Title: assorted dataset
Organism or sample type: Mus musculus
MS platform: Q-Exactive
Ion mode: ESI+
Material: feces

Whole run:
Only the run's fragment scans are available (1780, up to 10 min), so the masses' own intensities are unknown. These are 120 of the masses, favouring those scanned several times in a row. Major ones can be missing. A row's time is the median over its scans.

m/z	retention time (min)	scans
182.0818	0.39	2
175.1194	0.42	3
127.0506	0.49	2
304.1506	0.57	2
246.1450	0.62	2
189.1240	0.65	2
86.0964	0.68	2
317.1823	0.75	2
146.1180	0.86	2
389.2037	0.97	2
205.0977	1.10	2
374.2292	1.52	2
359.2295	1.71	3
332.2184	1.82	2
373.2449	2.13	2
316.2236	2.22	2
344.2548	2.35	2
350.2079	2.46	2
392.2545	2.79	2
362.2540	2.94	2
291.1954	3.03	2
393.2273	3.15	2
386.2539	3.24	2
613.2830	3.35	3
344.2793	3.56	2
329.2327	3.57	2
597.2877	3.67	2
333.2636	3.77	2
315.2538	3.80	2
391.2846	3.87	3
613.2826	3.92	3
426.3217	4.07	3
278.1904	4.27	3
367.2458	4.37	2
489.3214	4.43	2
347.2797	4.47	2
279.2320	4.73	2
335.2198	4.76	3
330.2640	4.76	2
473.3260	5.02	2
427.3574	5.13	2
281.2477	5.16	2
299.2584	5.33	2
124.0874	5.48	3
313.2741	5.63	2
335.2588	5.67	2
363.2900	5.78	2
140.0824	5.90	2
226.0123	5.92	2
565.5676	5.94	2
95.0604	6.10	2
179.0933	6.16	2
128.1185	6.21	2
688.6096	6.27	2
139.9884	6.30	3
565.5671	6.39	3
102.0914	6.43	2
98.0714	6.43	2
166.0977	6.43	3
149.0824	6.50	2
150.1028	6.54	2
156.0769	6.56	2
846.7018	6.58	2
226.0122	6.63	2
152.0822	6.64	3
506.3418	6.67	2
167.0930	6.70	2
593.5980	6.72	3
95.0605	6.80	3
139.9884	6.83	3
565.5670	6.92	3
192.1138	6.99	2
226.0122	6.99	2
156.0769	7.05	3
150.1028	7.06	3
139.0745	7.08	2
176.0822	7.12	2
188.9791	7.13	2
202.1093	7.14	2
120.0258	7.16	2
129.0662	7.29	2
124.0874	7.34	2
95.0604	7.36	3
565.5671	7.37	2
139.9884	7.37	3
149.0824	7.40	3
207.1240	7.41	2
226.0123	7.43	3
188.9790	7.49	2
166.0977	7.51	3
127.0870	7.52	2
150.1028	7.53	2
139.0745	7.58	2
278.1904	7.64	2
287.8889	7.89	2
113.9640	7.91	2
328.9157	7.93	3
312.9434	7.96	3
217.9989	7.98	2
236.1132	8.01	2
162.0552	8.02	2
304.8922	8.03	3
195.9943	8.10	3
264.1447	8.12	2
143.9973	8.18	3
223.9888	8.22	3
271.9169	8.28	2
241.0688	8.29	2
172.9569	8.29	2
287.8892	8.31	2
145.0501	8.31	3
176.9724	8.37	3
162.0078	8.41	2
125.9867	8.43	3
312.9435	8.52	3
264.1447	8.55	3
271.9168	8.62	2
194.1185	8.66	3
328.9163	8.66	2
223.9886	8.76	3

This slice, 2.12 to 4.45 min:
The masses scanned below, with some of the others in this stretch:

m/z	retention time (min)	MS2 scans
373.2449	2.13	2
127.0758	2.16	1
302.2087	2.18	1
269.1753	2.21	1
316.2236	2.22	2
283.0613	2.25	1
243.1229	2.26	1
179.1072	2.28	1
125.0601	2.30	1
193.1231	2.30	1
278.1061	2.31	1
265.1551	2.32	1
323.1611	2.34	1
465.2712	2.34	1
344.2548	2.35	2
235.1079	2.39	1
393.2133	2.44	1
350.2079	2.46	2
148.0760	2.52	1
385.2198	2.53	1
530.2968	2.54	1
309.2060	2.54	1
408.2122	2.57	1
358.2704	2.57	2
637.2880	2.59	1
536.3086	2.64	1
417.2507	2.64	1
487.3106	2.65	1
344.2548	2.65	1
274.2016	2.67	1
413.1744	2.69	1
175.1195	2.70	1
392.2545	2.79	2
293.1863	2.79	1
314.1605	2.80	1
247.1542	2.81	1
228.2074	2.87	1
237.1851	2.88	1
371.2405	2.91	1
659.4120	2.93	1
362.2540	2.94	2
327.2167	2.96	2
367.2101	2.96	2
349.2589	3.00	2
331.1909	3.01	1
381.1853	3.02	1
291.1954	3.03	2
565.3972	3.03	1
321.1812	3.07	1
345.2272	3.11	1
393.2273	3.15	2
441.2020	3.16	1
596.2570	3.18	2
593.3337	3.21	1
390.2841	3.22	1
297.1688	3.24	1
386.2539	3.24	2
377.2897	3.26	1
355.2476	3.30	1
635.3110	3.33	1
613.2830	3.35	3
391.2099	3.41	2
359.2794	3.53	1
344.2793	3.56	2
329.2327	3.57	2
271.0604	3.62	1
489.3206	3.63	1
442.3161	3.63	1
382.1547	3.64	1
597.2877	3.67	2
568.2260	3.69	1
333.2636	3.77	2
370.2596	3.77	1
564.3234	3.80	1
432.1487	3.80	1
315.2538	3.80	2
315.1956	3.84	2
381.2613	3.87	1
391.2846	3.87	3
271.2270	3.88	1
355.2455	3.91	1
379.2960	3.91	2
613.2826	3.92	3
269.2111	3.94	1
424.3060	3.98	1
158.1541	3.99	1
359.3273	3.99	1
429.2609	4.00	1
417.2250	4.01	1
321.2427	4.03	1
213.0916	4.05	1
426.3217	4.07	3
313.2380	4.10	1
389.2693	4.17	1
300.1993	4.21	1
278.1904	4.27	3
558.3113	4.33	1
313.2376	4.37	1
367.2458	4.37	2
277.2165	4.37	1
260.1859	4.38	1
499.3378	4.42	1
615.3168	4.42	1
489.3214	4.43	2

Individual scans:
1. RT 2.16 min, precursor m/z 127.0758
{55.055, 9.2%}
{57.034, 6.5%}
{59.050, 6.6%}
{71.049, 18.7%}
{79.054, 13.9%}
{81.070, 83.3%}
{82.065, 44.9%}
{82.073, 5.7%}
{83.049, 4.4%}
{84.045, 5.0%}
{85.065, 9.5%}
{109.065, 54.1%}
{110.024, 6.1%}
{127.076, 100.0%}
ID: C7H11O2+; most likely C7H10O2 as [M+H]+. No structure assigned. Estimated probability 0.76.
Candidates for C7H10O2 [M+H]+, with the chance of each: 8% CC1CC(C)C(=O)C1=O; 6% 3,4-Dimethyl-1,2-cyclopentanedione, CC1CC(=O)C(=O)C1C; 4% 3-Methyl-1,2-cyclohexanedione, CC1CCCC(=O)C1=O; 82% other
Assigned peaks: 55.055 = C4H7+; 57.034 = C3H5O+; 59.050 = C3H7O+; 71.049 = C4H7O+; 79.054 = C6H7+; 81.070 = C6H9+; 83.049 = C5H7O+; 85.065 = C5H9O+; 109.065 = C7H9O+; 127.076 = C7H11O2+ (precursor)

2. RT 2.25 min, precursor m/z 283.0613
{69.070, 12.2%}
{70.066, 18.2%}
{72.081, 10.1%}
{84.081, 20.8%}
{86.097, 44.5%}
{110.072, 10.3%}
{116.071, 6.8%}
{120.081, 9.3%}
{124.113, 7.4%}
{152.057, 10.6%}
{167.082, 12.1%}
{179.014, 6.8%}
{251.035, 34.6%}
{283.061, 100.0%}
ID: Neutral losses: CH4O to 251.035. Small ions: 167.082 C8H11N2O2+, 120.081 C8H10N+, 116.071 C5H10NO2+, 110.072 C5H8N3+, 86.097 C5H12N+, 84.081 C5H10N+, 72.081 C4H10N+, 70.066 C4H8N+, 69.070 C5H9+. Often a marker: 120.081 (phenylalanine immonium), 110.072 (histidine immonium), 86.097 (leucine or isoleucine immonium); isomers are possible. Formula: undetermined. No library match.

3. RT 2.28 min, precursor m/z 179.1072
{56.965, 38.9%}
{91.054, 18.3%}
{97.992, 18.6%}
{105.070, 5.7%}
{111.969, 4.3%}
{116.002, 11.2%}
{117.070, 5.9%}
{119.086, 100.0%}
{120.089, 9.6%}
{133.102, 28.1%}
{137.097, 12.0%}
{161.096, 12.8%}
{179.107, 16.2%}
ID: The ion is C11H15O2+. Estimated probability 1.00.
Assigned peaks: 91.054 = C7H7+; 105.070 = C8H9+; 117.070 = C9H9+; 119.086 = C9H11+; 133.102 = C10H13+; 137.097 = C9H13O+; 161.096 = C11H13O+; 179.107 = C11H15O2+ (precursor)

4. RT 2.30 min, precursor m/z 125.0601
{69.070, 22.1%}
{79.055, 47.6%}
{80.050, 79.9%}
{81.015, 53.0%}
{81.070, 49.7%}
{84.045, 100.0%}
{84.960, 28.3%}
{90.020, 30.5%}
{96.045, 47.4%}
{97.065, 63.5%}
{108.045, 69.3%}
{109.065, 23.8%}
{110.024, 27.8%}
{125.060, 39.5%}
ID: Neutral losses: CO to 97.065, CO2 to 81.070, CH2O2 to 79.055. Small ions: 109.065 C7H9O+, 97.065 C6H9O+, 96.045 C5H6NO+, 84.045 C4H6NO+, 81.070 C6H9+, 80.050 C5H6N+, 79.055 C6H7+, 69.070 C5H9+. Often a marker: 84.045 (glutamate or glutamine fragment); isomers are possible. Formula: undetermined. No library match.

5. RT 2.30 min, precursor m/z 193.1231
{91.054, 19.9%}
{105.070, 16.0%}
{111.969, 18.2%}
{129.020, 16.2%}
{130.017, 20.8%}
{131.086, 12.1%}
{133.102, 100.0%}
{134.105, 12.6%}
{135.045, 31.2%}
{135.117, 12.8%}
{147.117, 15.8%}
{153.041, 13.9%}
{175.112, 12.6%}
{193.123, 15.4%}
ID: The ion is C12H17O2+. Estimated probability 0.98.
Candidates for C12H16O2 [M+H]+, with the chance of each: 11% Dimethylbenzylcarbinyl acetate, CC(=O)OC(C)(C)Cc1ccccc1; 8% CC(=O)OC1CC2CC1C1CC=CC21; 81% other
Assigned peaks: 91.054 = C7H7+; 105.070 = C8H9+; 131.086 = C10H11+; 133.102 = C10H13+; 135.045 = C8H7O2+; 135.117 = C10H15+; 147.117 = C11H15+; 175.112 = C12H15O+; 193.123 = C12H17O2+ (precursor)

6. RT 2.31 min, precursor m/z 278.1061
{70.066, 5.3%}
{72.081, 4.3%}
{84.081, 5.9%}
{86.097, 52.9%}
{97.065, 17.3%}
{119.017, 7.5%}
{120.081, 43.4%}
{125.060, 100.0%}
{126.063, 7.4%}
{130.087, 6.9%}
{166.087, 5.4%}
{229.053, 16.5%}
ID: Best ion formula, uncertain: C11H20NO5S+. Estimated probability 0.55.
Assigned peaks: 70.066 = C4H8N+; 72.081 = C4H10N+; 84.081 = C5H10N+; 86.097 = C5H12N+; 97.065 = C6H9O+; 119.017 = C4H7O2S+; 120.081 = C8H10N+; 125.060 = C7H9O2+; 130.087 = C6H12NO2+; 166.087 = C9H12NO2+; 229.053 = C10H13O4S+

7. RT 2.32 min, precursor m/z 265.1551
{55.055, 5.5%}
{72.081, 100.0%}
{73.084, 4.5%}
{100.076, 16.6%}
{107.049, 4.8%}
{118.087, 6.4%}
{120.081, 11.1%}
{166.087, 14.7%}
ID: C14H21N2O3+; most likely C14H20N2O3 as [M+H]+. No structure assigned. Estimated probability 0.99.
Candidates for C14H20N2O3 [M+H]+, with the chance of each: 39% Valylphenylalanine, CC(C)C(N)C(=O)NC(Cc1ccccc1)C(=O)O; 61% other
Assigned peaks: 55.055 = C4H7+; 72.081 = C4H10N+; 100.076 = C5H10NO+; 107.049 = C7H7O+; 118.087 = C5H12NO2+; 120.081 = C8H10N+; 166.087 = C9H12NO2+

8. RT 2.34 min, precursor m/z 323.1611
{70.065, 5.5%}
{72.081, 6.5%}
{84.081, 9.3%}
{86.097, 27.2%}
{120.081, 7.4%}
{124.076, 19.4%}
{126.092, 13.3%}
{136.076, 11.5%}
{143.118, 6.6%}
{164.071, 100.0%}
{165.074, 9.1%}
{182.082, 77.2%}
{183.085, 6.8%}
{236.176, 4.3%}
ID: Best ion formula, uncertain: C16H23N2O5+. Estimated probability 0.51.
Assigned peaks: 70.065 = C4H8N+; 72.081 = C4H10N+; 84.081 = C5H10N+; 86.097 = C5H12N+; 120.081 = C8H10N+; 124.076 = C7H10NO+; 126.092 = C7H12NO+; 136.076 = C8H10NO+; 143.118 = C7H15N2O+; 164.071 = C9H10NO2+; 182.082 = C9H12NO3+

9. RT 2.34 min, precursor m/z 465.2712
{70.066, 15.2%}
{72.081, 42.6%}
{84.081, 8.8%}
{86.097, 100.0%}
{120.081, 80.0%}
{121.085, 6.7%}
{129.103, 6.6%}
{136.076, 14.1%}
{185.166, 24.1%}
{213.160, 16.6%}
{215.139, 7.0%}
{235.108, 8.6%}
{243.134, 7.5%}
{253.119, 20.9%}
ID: The ion is C23H37N4O6+. Estimated probability 1.00. Likely class: Polypeptides.
Assigned peaks: 70.066 = C4H8N+; 72.081 = C4H10N+; 84.081 = C5H10N+; 86.097 = C5H12N+; 120.081 = C8H10N+; 129.103 = C6H13N2O+; 136.076 = C8H10NO+; 185.166 = C10H21N2O+; 213.160 = C11H21N2O2+; 215.139 = C10H19N2O3+; 235.108 = C12H15N2O3+; 243.134 = C11H19N2O4+; 253.119 = C12H17N2O4+

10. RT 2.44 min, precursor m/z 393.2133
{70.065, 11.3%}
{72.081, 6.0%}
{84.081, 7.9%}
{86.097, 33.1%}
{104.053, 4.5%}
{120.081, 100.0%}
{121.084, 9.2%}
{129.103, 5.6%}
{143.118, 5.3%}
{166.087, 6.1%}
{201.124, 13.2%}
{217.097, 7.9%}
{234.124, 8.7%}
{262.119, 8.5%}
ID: C19H29N4O5+; most likely C19H28N4O5 as [M+H]+. No structure assigned. Estimated probability 0.98.
Assigned peaks: 70.065 = C4H8N+; 72.081 = C4H10N+; 84.081 = C5H10N+; 86.097 = C5H12N+; 120.081 = C8H10N+; 129.103 = C6H13N2O+; 143.118 = C7H15N2O+; 166.087 = C9H12NO2+; 201.124 = C9H17N2O3+; 217.097 = C12H13N2O2+; 234.124 = C12H16N3O2+; 262.119 = C13H16N3O3+

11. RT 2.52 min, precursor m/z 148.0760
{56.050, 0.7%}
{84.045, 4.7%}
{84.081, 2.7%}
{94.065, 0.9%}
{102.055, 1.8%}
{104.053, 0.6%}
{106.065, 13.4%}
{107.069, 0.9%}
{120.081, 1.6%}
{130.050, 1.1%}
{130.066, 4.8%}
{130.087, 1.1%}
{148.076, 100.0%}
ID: The ion is C9H10NO+. Estimated probability 1.00.
Assigned peaks: 56.050 = C3H6N+; 84.045 = C4H6NO+; 94.065 = C6H8N+; 106.065 = C7H8N+; 120.081 = C8H10N+; 130.066 = C9H8N+; 148.076 = C9H10NO+ (precursor)

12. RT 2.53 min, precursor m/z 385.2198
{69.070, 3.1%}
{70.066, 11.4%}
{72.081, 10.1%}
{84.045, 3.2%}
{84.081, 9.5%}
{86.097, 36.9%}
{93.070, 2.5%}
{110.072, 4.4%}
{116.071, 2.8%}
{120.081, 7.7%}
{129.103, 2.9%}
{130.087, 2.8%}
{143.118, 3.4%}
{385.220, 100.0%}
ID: Formula only (level 4): C16H28N6O5, [M+H]+.
Assigned peaks: 69.070 = C5H9+; 70.066 = C4H8N+; 72.081 = C4H10N+; 84.045 = C4H6NO+; 84.081 = C5H10N+; 86.097 = C5H12N+; 93.070 = C7H9+; 110.072 = C5H8N3+; 116.071 = C5H10NO2+; 120.081 = C8H10N+; 129.103 = C6H13N2O+; 130.087 = C6H12NO2+; 143.118 = C7H15N2O+; 385.220 = C16H29N6O5+ (precursor)

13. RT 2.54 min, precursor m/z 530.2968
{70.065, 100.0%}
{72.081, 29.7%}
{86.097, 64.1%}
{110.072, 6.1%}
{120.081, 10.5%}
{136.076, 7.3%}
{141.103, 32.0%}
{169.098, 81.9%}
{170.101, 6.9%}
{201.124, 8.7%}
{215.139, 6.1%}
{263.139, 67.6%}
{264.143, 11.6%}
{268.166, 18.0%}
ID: The ion is C27H40N5O6+. Estimated probability 0.92.
Assigned peaks: 70.065 = C4H8N+; 72.081 = C4H10N+; 86.097 = C5H12N+; 110.072 = C5H8N3+; 120.081 = C8H10N+; 136.076 = C8H10NO+; 141.103 = C7H13N2O+; 169.098 = C8H13N2O2+; 201.124 = C9H17N2O3+; 215.139 = C10H19N2O3+; 263.139 = C14H19N2O3+; 268.166 = C13H22N3O3+

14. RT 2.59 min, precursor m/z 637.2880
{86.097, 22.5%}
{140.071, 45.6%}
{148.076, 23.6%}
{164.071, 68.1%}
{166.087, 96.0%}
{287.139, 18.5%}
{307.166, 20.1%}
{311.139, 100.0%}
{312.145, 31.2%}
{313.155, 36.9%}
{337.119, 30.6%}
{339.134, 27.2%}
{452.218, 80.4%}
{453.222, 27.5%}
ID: C33H41N4O9+; most likely C33H40N4O9 as [M+H]+. No structure assigned. Estimated probability 0.90.
Candidates for C33H40N4O9 [M+H]+, with the chance of each: 6% CC1=C(CCC(=O)O)C(=Cc2[nH]c(CC3NC(=O)C(C(O)CO)=C3C)c(C)c2CCC(=O)O)N=C1C=C1NC(=O)C(C)=C1CCO (in silico); 5% Cc1c(C=O)[nH]c(Cc2[nH]c3c(c2C)C(=O)C(C(=O)O)C3c2[nH]c(CC3NC(=O)C(CO)C3C)c(C)c2CCC(=O)O)c1CCO (in silico); 89% other
Assigned peaks: 86.097 = C5H12N+; 140.071 = C7H10NO2+; 148.076 = C9H10NO+; 164.071 = C9H10NO2+; 166.087 = C9H12NO2+; 287.139 = C16H19N2O3+; 307.166 = C16H23N2O4+; 311.139 = C18H19N2O3+; 313.155 = C18H21N2O3+; 337.119 = C19H17N2O4+; 339.134 = C19H19N2O4+; 452.218 = C25H30N3O5+

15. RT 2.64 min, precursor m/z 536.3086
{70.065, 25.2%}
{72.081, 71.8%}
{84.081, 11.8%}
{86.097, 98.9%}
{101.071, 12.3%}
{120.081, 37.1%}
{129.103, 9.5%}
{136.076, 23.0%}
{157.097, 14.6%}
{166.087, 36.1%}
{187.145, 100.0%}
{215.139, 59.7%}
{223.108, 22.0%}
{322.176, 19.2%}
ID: C26H42N5O7+; most likely C26H41N5O7 as [M+H]+. No structure assigned. Estimated probability 0.74.
Assigned peaks: 70.065 = C4H8N+; 72.081 = C4H10N+; 84.081 = C5H10N+; 86.097 = C5H12N+; 101.071 = C4H9N2O+; 120.081 = C8H10N+; 129.103 = C6H13N2O+; 136.076 = C8H10NO+; 157.097 = C7H13N2O2+; 166.087 = C9H12NO2+; 187.145 = C9H19N2O2+; 215.139 = C10H19N2O3+; 223.108 = C11H15N2O3+; 322.176 = C16H24N3O4+

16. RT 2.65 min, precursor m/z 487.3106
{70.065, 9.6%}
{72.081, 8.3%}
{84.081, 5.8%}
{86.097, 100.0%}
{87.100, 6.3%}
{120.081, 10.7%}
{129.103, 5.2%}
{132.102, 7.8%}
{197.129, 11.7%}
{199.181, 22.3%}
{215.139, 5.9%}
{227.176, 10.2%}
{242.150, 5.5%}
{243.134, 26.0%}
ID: The ion is C23H43N4O7+. Estimated probability 0.97.
Assigned peaks: 70.065 = C4H8N+; 72.081 = C4H10N+; 84.081 = C5H10N+; 86.097 = C5H12N+; 120.081 = C8H10N+; 129.103 = C6H13N2O+; 132.102 = C6H14NO2+; 197.129 = C10H17N2O2+; 199.181 = C11H23N2O+; 215.139 = C10H19N2O3+; 227.176 = C12H23N2O2+; 242.150 = C11H20N3O3+; 243.134 = C11H19N2O4+

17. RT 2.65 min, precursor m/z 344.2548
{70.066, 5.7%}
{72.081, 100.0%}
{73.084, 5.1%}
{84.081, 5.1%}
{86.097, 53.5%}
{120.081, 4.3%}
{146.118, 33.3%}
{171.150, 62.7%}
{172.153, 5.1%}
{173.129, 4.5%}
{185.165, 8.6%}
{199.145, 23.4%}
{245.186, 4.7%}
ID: C17H34N3O4+; most likely C17H33N3O4 as [M+H]+. No structure assigned. Estimated probability 0.99. Likely class: Polypeptides.
Candidates for C17H33N3O4 [M+H]+, with the chance of each: 10% CCC(C)C(NC(=O)C(NC(=O)C(N)C(C)C)C(C)C)C(=O)OC (in silico); 90% other
Assigned peaks: 70.066 = C4H8N+; 72.081 = C4H10N+; 84.081 = C5H10N+; 86.097 = C5H12N+; 120.081 = C8H10N+; 146.118 = C7H16NO2+; 171.150 = C9H19N2O+; 173.129 = C8H17N2O2+; 185.165 = C10H21N2O+; 199.145 = C10H19N2O2+; 245.186 = C12H25N2O3+

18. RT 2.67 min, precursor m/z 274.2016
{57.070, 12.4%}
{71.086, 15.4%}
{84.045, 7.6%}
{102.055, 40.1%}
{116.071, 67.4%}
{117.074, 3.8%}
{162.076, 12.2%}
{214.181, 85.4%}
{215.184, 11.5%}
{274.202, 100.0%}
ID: C14H28NO4+; most likely C14H27NO4 as [M+H]+. No structure assigned. Estimated probability 0.89. Likely class: Carboxylic acids and derivatives.
Assigned peaks: 57.070 = C4H9+; 71.086 = C5H11+; 84.045 = C4H6NO+; 102.055 = C4H8NO2+; 116.071 = C5H10NO2+; 162.076 = C6H12NO4+; 214.181 = C12H24NO2+; 274.202 = C14H28NO4+ (precursor)

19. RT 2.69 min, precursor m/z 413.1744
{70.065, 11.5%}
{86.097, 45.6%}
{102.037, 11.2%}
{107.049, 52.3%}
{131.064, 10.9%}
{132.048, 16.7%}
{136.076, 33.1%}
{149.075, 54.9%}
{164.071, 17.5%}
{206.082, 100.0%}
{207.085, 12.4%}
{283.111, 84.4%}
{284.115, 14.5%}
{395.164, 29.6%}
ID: C19H29N2O6S+; most likely C19H28N2O6S as [M+H]+. No structure assigned. Estimated probability 0.97.
Candidates for C19H28N2O6S [M+H]+, with the chance of each: 18% CC(C)(CO)C(O)C(=O)NCCC(=O)NCCSC(=O)Cc1ccc(O)cc1 (in silico); 82% other
Assigned peaks: 70.065 = C4H8N+; 86.097 = C5H12N+; 102.037 = C4H8NS+; 107.049 = C7H7O+; 131.064 = C5H11N2S+; 132.048 = C5H10NOS+; 136.076 = C8H10NO+; 149.075 = C5H13N2OS+; 164.071 = C9H10NO2+; 206.082 = C11H12NO3+; 283.111 = C13H19N2O3S+; 395.164 = C19H27N2O5S+

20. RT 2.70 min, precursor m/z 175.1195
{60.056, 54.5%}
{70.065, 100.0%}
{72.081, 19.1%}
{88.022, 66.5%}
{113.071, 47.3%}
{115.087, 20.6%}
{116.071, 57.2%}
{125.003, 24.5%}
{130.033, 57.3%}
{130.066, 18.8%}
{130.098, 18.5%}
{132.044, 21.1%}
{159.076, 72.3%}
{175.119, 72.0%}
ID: The ion is C6H15N4O2+. Estimated probability 0.95. Likely class: Carboxylic acids and derivatives. Possibly formed in the source.
Assigned peaks: 70.065 = C4H8N+; 72.081 = C4H10N+; 113.071 = C5H9N2O+; 115.087 = C5H11N2O+; 116.071 = C5H10NO2+; 130.098 = C5H12N3O+; 175.119 = C6H15N4O2+ (precursor)

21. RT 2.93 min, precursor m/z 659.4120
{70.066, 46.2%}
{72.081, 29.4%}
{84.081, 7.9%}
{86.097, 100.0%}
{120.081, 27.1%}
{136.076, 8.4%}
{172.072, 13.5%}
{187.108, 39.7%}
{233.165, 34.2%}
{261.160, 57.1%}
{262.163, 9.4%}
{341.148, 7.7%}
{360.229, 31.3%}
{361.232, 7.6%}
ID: C34H55N6O7+; most likely C34H54N6O7 as [M+H]+. No structure assigned. Estimated probability 0.85. Likely class: Polypeptides. A better scan would help confirm this.
Assigned peaks: 70.066 = C4H8N+; 72.081 = C4H10N+; 84.081 = C5H10N+; 86.097 = C5H12N+; 120.081 = C8H10N+; 136.076 = C8H10NO+; 172.072 = C6H10N3O3+; 187.108 = C8H15N2O3+; 233.165 = C14H21N2O+; 261.160 = C15H21N2O2+; 360.229 = C20H30N3O3+

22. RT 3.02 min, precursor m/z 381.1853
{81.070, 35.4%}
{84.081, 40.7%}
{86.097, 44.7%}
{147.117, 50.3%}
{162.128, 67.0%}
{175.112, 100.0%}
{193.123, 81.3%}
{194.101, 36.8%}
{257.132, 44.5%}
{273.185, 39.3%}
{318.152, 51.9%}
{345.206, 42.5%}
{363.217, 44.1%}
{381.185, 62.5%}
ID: Small ions: 162.128 C11H16N+, 147.117 C11H15+, 86.097 C5H12N+, 84.081 C5H10N+, 81.070 C6H9+. Often a marker: 86.097 (leucine or isoleucine immonium), 84.081 (lysine or pipecolate immonium); isomers are possible. Candidate ion formulas, none certain: C19H29N2O4S+, score 0.11. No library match.

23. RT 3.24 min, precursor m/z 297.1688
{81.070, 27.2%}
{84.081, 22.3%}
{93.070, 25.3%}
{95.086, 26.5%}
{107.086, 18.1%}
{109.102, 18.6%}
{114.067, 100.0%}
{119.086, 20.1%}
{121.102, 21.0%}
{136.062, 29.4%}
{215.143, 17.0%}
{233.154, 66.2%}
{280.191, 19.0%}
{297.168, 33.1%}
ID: Neutral losses: CH2O2 + H2O to 233.154. Small ions: 136.062 C5H6N5+, 121.102 C9H13+, 119.086 C9H11+, 114.067 C4H8N3O+, 109.102 C8H13+, 107.086 C8H11+, 95.086 C7H11+, 93.070 C7H9+, 84.081 C5H10N+, 81.070 C6H9+. Often a marker: 136.062 (protonated adenine), 84.081 (lysine or pipecolate immonium); isomers are possible. Formula: undetermined. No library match.

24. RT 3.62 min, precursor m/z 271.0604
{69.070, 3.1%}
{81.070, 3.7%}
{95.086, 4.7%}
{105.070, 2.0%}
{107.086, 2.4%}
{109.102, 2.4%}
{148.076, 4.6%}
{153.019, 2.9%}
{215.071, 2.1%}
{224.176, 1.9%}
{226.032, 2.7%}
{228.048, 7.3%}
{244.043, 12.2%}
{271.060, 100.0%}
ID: Small ions: 69.070 C5H9+. Formula: undetermined. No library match.

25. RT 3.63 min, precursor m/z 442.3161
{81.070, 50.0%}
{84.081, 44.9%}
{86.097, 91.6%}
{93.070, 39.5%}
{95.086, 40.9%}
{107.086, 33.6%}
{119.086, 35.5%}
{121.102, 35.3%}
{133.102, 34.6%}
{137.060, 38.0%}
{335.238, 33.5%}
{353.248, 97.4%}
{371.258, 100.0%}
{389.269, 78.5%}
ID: Best ion formula, uncertain: C24H44NO6+. Estimated probability 0.87.
Assigned peaks: 81.070 = C6H9+; 93.070 = C7H9+; 95.086 = C7H11+; 107.086 = C8H11+; 119.086 = C9H11+; 121.102 = C9H13+; 133.102 = C10H13+; 137.060 = C8H9O2+; 353.248 = C24H33O2+; 371.258 = C24H35O3+; 389.269 = C24H37O4+

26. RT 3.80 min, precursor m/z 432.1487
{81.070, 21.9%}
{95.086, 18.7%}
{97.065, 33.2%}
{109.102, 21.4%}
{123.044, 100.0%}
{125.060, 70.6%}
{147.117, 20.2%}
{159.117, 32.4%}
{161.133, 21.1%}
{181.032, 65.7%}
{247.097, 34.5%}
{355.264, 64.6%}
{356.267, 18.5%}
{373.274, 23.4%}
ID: Small ions: 161.133 C12H17+, 159.117 C12H15+, 147.117 C11H15+, 125.060 C7H9O2+, 123.044 C7H7O2+, 109.102 C8H13+, 97.065 C6H9O+, 95.086 C7H11+, 81.070 C6H9+. Candidate ion formulas, none certain: C22H26NO6S+, score 0.39. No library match.

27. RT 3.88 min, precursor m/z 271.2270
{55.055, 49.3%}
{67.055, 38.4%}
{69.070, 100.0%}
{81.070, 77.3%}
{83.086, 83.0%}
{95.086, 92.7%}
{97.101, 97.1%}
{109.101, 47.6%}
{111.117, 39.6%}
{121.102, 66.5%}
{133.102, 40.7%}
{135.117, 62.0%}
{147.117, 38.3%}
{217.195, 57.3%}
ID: The ion is C16H31O3+. Estimated probability 1.00.
Assigned peaks: 55.055 = C4H7+; 67.055 = C5H7+; 69.070 = C5H9+; 81.070 = C6H9+; 83.086 = C6H11+; 95.086 = C7H11+; 97.101 = C7H13+; 109.101 = C8H13+; 111.117 = C8H15+; 121.102 = C9H13+; 133.102 = C10H13+; 135.117 = C10H15+; 147.117 = C11H15+; 217.195 = C16H25+

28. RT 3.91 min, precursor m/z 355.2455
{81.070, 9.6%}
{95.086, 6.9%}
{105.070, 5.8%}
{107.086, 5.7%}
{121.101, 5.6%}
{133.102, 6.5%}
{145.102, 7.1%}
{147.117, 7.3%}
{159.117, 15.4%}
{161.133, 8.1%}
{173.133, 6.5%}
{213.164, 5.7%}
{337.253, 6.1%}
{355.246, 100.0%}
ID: Best formula C18H36O5 as [M+Na]+; not identified further.
Assigned peaks: 81.070 = C6H9+; 95.086 = C7H11+; 105.070 = C8H9+; 107.086 = C8H11+; 121.101 = C9H13+; 133.102 = C10H13+; 145.102 = C11H13+; 147.117 = C11H15+; 159.117 = C12H15+; 161.133 = C12H17+; 173.133 = C13H17+; 213.164 = C16H21+; 355.246 = C18H36NaO5+ (precursor)

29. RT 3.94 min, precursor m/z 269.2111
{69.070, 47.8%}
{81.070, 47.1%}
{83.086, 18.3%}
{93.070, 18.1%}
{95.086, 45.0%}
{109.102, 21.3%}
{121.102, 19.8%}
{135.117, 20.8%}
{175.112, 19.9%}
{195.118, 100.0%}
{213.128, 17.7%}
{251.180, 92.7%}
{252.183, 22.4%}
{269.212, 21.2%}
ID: C16H29O3+; most likely C16H28O3 as [M+H]+. No structure assigned. Estimated probability 0.86.
Candidates for C16H28O3 [M+H]+, with the chance of each: 18% COC(C)(C)CCCC(C)CC=CC(C)=CC(=O)O; 82% other
Assigned peaks: 69.070 = C5H9+; 81.070 = C6H9+; 83.086 = C6H11+; 93.070 = C7H9+; 95.086 = C7H11+; 109.102 = C8H13+; 121.102 = C9H13+; 135.117 = C10H15+; 269.212 = C16H29O3+ (precursor)

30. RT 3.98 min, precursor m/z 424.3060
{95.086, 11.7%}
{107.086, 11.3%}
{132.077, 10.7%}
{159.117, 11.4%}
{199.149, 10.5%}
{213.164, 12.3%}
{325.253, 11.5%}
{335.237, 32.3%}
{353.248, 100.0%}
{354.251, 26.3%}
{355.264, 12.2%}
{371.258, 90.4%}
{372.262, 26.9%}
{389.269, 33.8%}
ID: [M+NH4]+ of C24H38O5; probably 3-alpha-7-beta-12-keto, CC(CCC(=O)O)C1CCC2C3C(O)CC4CC(O)CCC4(C)C3CC(=O)C12C or a near isomer. Estimated probability 0.84. Likely class: Steroids and steroid derivatives.
Candidates for C24H38O5 [M+NH4]+, with the chance of each: 46% 3-alpha-7-beta-12-keto, CC(CCC(=O)O)C1CCC2C3C(O)CC4CC(O)CCC4(C)C3CC(=O)C12C; 5% CC(CCC(=O)O)C1CCC2C3C(=O)C(O)C4CC(O)CCC4(C)C3CCC12C; 4% 3alpha,12beta-Dihydroxy-11-oxo-5beta-cholan-24-oic Acid, CC(CCC(=O)O)C1CCC2C3CCC4CC(O)CCC4(C)C3C(=O)C(O)C12C; 3% CC(CCC(=O)O)C1CCC2C3OC(=O)CC4CC(O)CCC4(C)C3CCC12C; 3% CC(CCC(=O)O)C1CC(=O)C2C3CCC4CC(O)CCC4(C)C3CC(O)C12C; 39% other
Assigned peaks: 95.086 = C7H11+; 107.086 = C8H11+; 159.117 = C12H15+; 199.149 = C15H19+; 213.164 = C16H21+; 325.253 = C23H33O+; 335.237 = C24H31O+; 353.248 = C24H33O2+; 371.258 = C24H35O3+; 389.269 = C24H37O4+

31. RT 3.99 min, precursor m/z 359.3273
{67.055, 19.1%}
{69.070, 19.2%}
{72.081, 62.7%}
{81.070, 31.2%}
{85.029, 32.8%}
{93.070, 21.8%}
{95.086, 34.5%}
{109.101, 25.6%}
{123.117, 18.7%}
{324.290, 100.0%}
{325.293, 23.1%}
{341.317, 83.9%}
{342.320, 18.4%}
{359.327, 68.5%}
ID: C20H43N2O3+; most likely C20H42N2O3 as [M+H]+. No structure assigned. Estimated probability 0.94.
Candidates for C20H42N2O3 [M+H]+, with the chance of each: 9% NCCCCNC(=O)CCCCCCCCC(O)CCCCCCO (in silico); 7% NCCCCNC(=O)CCCCCCCC(O)CCCCCCCO (in silico); 84% other
Assigned peaks: 67.055 = C5H7+; 69.070 = C5H9+; 72.081 = C4H10N+; 81.070 = C6H9+; 85.029 = C4H5O2+; 93.070 = C7H9+; 95.086 = C7H11+; 109.101 = C8H13+; 123.117 = C9H15+; 324.290 = C20H38NO2+; 341.317 = C20H41N2O2+; 359.327 = C20H43N2O3+ (precursor)

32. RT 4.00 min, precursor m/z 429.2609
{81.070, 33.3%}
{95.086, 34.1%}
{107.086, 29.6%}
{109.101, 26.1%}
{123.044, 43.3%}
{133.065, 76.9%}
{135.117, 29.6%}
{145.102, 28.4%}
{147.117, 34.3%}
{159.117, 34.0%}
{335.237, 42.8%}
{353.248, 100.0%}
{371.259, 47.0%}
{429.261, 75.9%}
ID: Comes out with scan 30, and the two masses fit one molecule, C24H38O5, as [M+NH4]+ there and [M+Na]+ here. That would make the ion C24H38NaO5+.
Assigned peaks: 81.070 = C6H9+; 95.086 = C7H11+; 107.086 = C8H11+; 109.101 = C8H13+; 123.044 = C7H7O2+; 133.065 = C9H9O+; 135.117 = C10H15+; 145.102 = C11H13+; 147.117 = C11H15+; 159.117 = C12H15+; 335.237 = C24H31O+; 353.248 = C24H33O2+; 371.259 = C24H35O3+; 429.261 = C24H38NaO5+ (precursor)

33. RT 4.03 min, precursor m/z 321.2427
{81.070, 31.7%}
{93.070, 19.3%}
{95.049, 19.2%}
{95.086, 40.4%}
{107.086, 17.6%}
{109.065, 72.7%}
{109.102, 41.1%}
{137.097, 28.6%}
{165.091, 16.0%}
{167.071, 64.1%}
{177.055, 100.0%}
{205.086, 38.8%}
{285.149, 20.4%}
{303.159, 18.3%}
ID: C20H33O3+; most likely C20H32O3 as [M+H]+. No structure assigned. Estimated probability 0.78.
Assigned peaks: 81.070 = C6H9+; 93.070 = C7H9+; 95.049 = C6H7O+; 95.086 = C7H11+; 107.086 = C8H11+; 109.065 = C7H9O+; 109.102 = C8H13+; 137.097 = C9H13O+; 165.091 = C10H13O2+; 167.071 = C9H11O3+

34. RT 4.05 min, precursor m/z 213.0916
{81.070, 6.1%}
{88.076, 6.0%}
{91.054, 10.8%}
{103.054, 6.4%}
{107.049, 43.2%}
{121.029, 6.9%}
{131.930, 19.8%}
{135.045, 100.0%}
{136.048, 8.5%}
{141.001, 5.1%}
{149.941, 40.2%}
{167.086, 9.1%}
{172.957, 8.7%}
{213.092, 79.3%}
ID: C14H13O2+; most likely C14H12O2 as [M+H]+. No structure assigned. Estimated probability 0.94.
Candidates for C14H12O2 [M+H]+, with the chance of each: 11% Pinosylvin, Oc1cc(O)cc(C=Cc2ccccc2)c1; 5% 4-[(E)-2-phenylethenyl]benzene-1,2-diol, Oc1ccc(C=Cc2ccccc2)cc1O; 4% 2-phenyl-2,3-dihydro-1-benzofuran-5-ol, Oc1ccc2c(c1)CC(c1ccccc1)O2; 80% other
Assigned peaks: 81.070 = C6H9+; 91.054 = C7H7+; 103.054 = C8H7+; 107.049 = C7H7O+; 121.029 = C7H5O2+; 135.045 = C8H7O2+; 167.086 = C13H11+; 213.092 = C14H13O2+ (precursor)

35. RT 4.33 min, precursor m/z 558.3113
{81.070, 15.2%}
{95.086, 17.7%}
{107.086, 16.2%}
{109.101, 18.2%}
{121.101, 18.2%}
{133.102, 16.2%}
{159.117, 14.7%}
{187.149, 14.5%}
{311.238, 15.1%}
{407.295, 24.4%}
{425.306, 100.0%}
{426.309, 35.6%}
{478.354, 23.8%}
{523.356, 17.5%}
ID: Best ion formula, uncertain: C28H48NO8S+. Estimated probability 0.66.
Assigned peaks: 81.070 = C6H9+; 95.086 = C7H11+; 107.086 = C8H11+; 109.101 = C8H13+; 121.101 = C9H13+; 133.102 = C10H13+; 159.117 = C12H15+; 187.149 = C14H19+; 311.238 = C22H31O+; 478.354 = C28H48NO5+

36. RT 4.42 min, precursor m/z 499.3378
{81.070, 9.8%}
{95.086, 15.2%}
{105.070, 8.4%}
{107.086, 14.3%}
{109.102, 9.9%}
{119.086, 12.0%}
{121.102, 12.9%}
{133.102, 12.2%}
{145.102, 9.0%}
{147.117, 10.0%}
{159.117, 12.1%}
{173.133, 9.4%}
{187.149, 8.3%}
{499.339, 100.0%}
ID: Candidate ion formulas, none certain: C26H47N2O7+, score 0.63. Under C26H47N2O7+: assigned product ions: 187.149 C14H19+, 173.133 C13H17+, 159.117 C12H15+, 147.117 C11H15+, 145.102 C11H13+, 133.102 C10H13+, 121.102 C9H13+, 119.086 C9H11+, 109.102 C8H13+, 107.086 C8H11+, 105.070 C8H9+, 95.086 C7H11+, 81.070 C6H9+. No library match.

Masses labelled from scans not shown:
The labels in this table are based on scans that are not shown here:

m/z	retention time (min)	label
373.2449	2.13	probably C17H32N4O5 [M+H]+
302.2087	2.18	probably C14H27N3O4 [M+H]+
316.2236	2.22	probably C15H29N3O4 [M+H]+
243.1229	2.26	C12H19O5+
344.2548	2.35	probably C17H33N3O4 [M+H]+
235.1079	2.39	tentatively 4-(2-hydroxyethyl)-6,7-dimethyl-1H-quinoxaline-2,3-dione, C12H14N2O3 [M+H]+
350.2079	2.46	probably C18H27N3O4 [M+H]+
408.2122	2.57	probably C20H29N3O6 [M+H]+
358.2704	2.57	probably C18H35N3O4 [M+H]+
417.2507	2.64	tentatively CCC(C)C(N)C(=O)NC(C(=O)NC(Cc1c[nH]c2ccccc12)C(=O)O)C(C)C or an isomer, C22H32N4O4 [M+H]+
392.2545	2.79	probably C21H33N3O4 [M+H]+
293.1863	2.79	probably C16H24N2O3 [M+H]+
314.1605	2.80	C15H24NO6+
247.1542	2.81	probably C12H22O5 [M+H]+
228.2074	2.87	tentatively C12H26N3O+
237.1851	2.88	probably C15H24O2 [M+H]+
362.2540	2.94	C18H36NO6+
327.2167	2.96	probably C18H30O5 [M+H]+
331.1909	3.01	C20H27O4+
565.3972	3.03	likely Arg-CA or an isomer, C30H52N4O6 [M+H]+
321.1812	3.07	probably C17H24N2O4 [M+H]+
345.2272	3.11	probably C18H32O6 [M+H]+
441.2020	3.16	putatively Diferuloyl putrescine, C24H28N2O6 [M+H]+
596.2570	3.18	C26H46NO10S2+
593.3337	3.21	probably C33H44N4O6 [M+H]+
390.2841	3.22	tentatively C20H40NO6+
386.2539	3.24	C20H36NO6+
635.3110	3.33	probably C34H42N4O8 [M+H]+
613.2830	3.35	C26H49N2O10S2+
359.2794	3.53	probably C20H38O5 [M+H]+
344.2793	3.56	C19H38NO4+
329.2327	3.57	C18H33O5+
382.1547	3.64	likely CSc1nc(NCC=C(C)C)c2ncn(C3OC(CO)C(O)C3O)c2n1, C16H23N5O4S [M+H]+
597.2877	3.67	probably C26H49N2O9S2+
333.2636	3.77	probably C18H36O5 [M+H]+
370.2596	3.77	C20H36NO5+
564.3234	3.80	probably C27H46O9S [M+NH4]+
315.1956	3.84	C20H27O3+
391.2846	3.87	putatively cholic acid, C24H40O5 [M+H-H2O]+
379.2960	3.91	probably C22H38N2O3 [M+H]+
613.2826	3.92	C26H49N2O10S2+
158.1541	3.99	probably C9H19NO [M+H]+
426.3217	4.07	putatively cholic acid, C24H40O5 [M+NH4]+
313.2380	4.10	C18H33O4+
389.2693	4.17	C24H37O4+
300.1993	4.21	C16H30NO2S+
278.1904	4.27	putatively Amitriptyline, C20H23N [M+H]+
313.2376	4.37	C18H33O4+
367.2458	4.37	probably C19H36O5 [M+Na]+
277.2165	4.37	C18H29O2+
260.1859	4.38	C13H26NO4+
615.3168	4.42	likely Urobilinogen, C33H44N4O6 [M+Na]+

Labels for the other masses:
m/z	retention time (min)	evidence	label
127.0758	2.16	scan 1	probably C7H10O2 [M+H]+
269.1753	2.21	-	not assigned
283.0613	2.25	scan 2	not assigned
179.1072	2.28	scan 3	C11H15O2+
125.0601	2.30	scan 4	not assigned
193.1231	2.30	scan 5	C12H17O2+
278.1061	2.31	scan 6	tentatively C11H20NO5S+
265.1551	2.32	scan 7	probably C14H20N2O3 [M+H]+
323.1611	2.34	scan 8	tentatively C16H23N2O5+
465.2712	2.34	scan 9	C23H37N4O6+
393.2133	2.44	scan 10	probably C19H28N4O5 [M+H]+
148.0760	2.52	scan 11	C9H10NO+
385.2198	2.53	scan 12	probably C16H28N6O5 [M+H]+
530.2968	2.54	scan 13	C27H40N5O6+
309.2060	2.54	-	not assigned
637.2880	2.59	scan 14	probably C33H40N4O9 [M+H]+
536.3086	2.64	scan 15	probably C26H41N5O7 [M+H]+
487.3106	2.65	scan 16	C23H43N4O7+
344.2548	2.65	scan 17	probably C17H33N3O4 [M+H]+
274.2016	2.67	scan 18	probably C14H27NO4 [M+H]+
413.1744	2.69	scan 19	probably C19H28N2O6S [M+H]+
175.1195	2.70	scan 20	C6H15N4O2+
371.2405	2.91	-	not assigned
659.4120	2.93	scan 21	probably C34H54N6O7 [M+H]+
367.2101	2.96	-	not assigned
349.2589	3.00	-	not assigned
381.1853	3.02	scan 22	not assigned
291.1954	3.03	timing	probably [M+H-2H2O]+ of the molecule that gives 327.2167 (C18H30O5)
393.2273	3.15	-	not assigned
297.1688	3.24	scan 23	not assigned
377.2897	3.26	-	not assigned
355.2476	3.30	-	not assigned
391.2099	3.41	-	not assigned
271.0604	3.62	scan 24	not assigned
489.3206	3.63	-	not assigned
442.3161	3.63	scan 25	tentatively C24H44NO6+
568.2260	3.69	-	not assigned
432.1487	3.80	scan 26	not assigned
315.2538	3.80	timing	probably [M+H-H2O]+ of the molecule that gives 333.2636 (C18H36O5)
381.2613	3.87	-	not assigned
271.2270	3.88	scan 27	C16H31O3+
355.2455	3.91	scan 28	probably C18H36O5 [M+Na]+
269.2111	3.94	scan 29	probably C16H28O3 [M+H]+
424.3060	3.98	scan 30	likely 3-alpha-7-beta-12-keto or an isomer, C24H38O5 [M+NH4]+
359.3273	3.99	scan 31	probably C20H42N2O3 [M+H]+
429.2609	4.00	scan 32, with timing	probably [M+Na]+ of the molecule that gives 424.3060 (likely 3-alpha-7-beta-12-keto or an isomer)
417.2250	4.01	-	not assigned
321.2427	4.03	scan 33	probably C20H32O3 [M+H]+
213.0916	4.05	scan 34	probably C14H12O2 [M+H]+
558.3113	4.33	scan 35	tentatively C28H48NO8S+
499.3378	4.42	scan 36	not assigned
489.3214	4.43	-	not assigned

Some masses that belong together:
- At 2.96 min, 2 masses probably come from one molecule, C18H30O5: 327.2167 [M+H]+ and 291.1954 [M+H-2H2O]+.
- At 3.77 min, 2 masses probably come from one molecule, C18H36O5: 333.2636 [M+H]+ and 315.2538 [M+H-H2O]+.
- At 3.98 min, 2 masses probably come from one molecule, likely 3-alpha-7-beta-12-keto or an isomer (C24H38O5): 424.3060 [M+NH4]+ and 429.2609 [M+Na]+.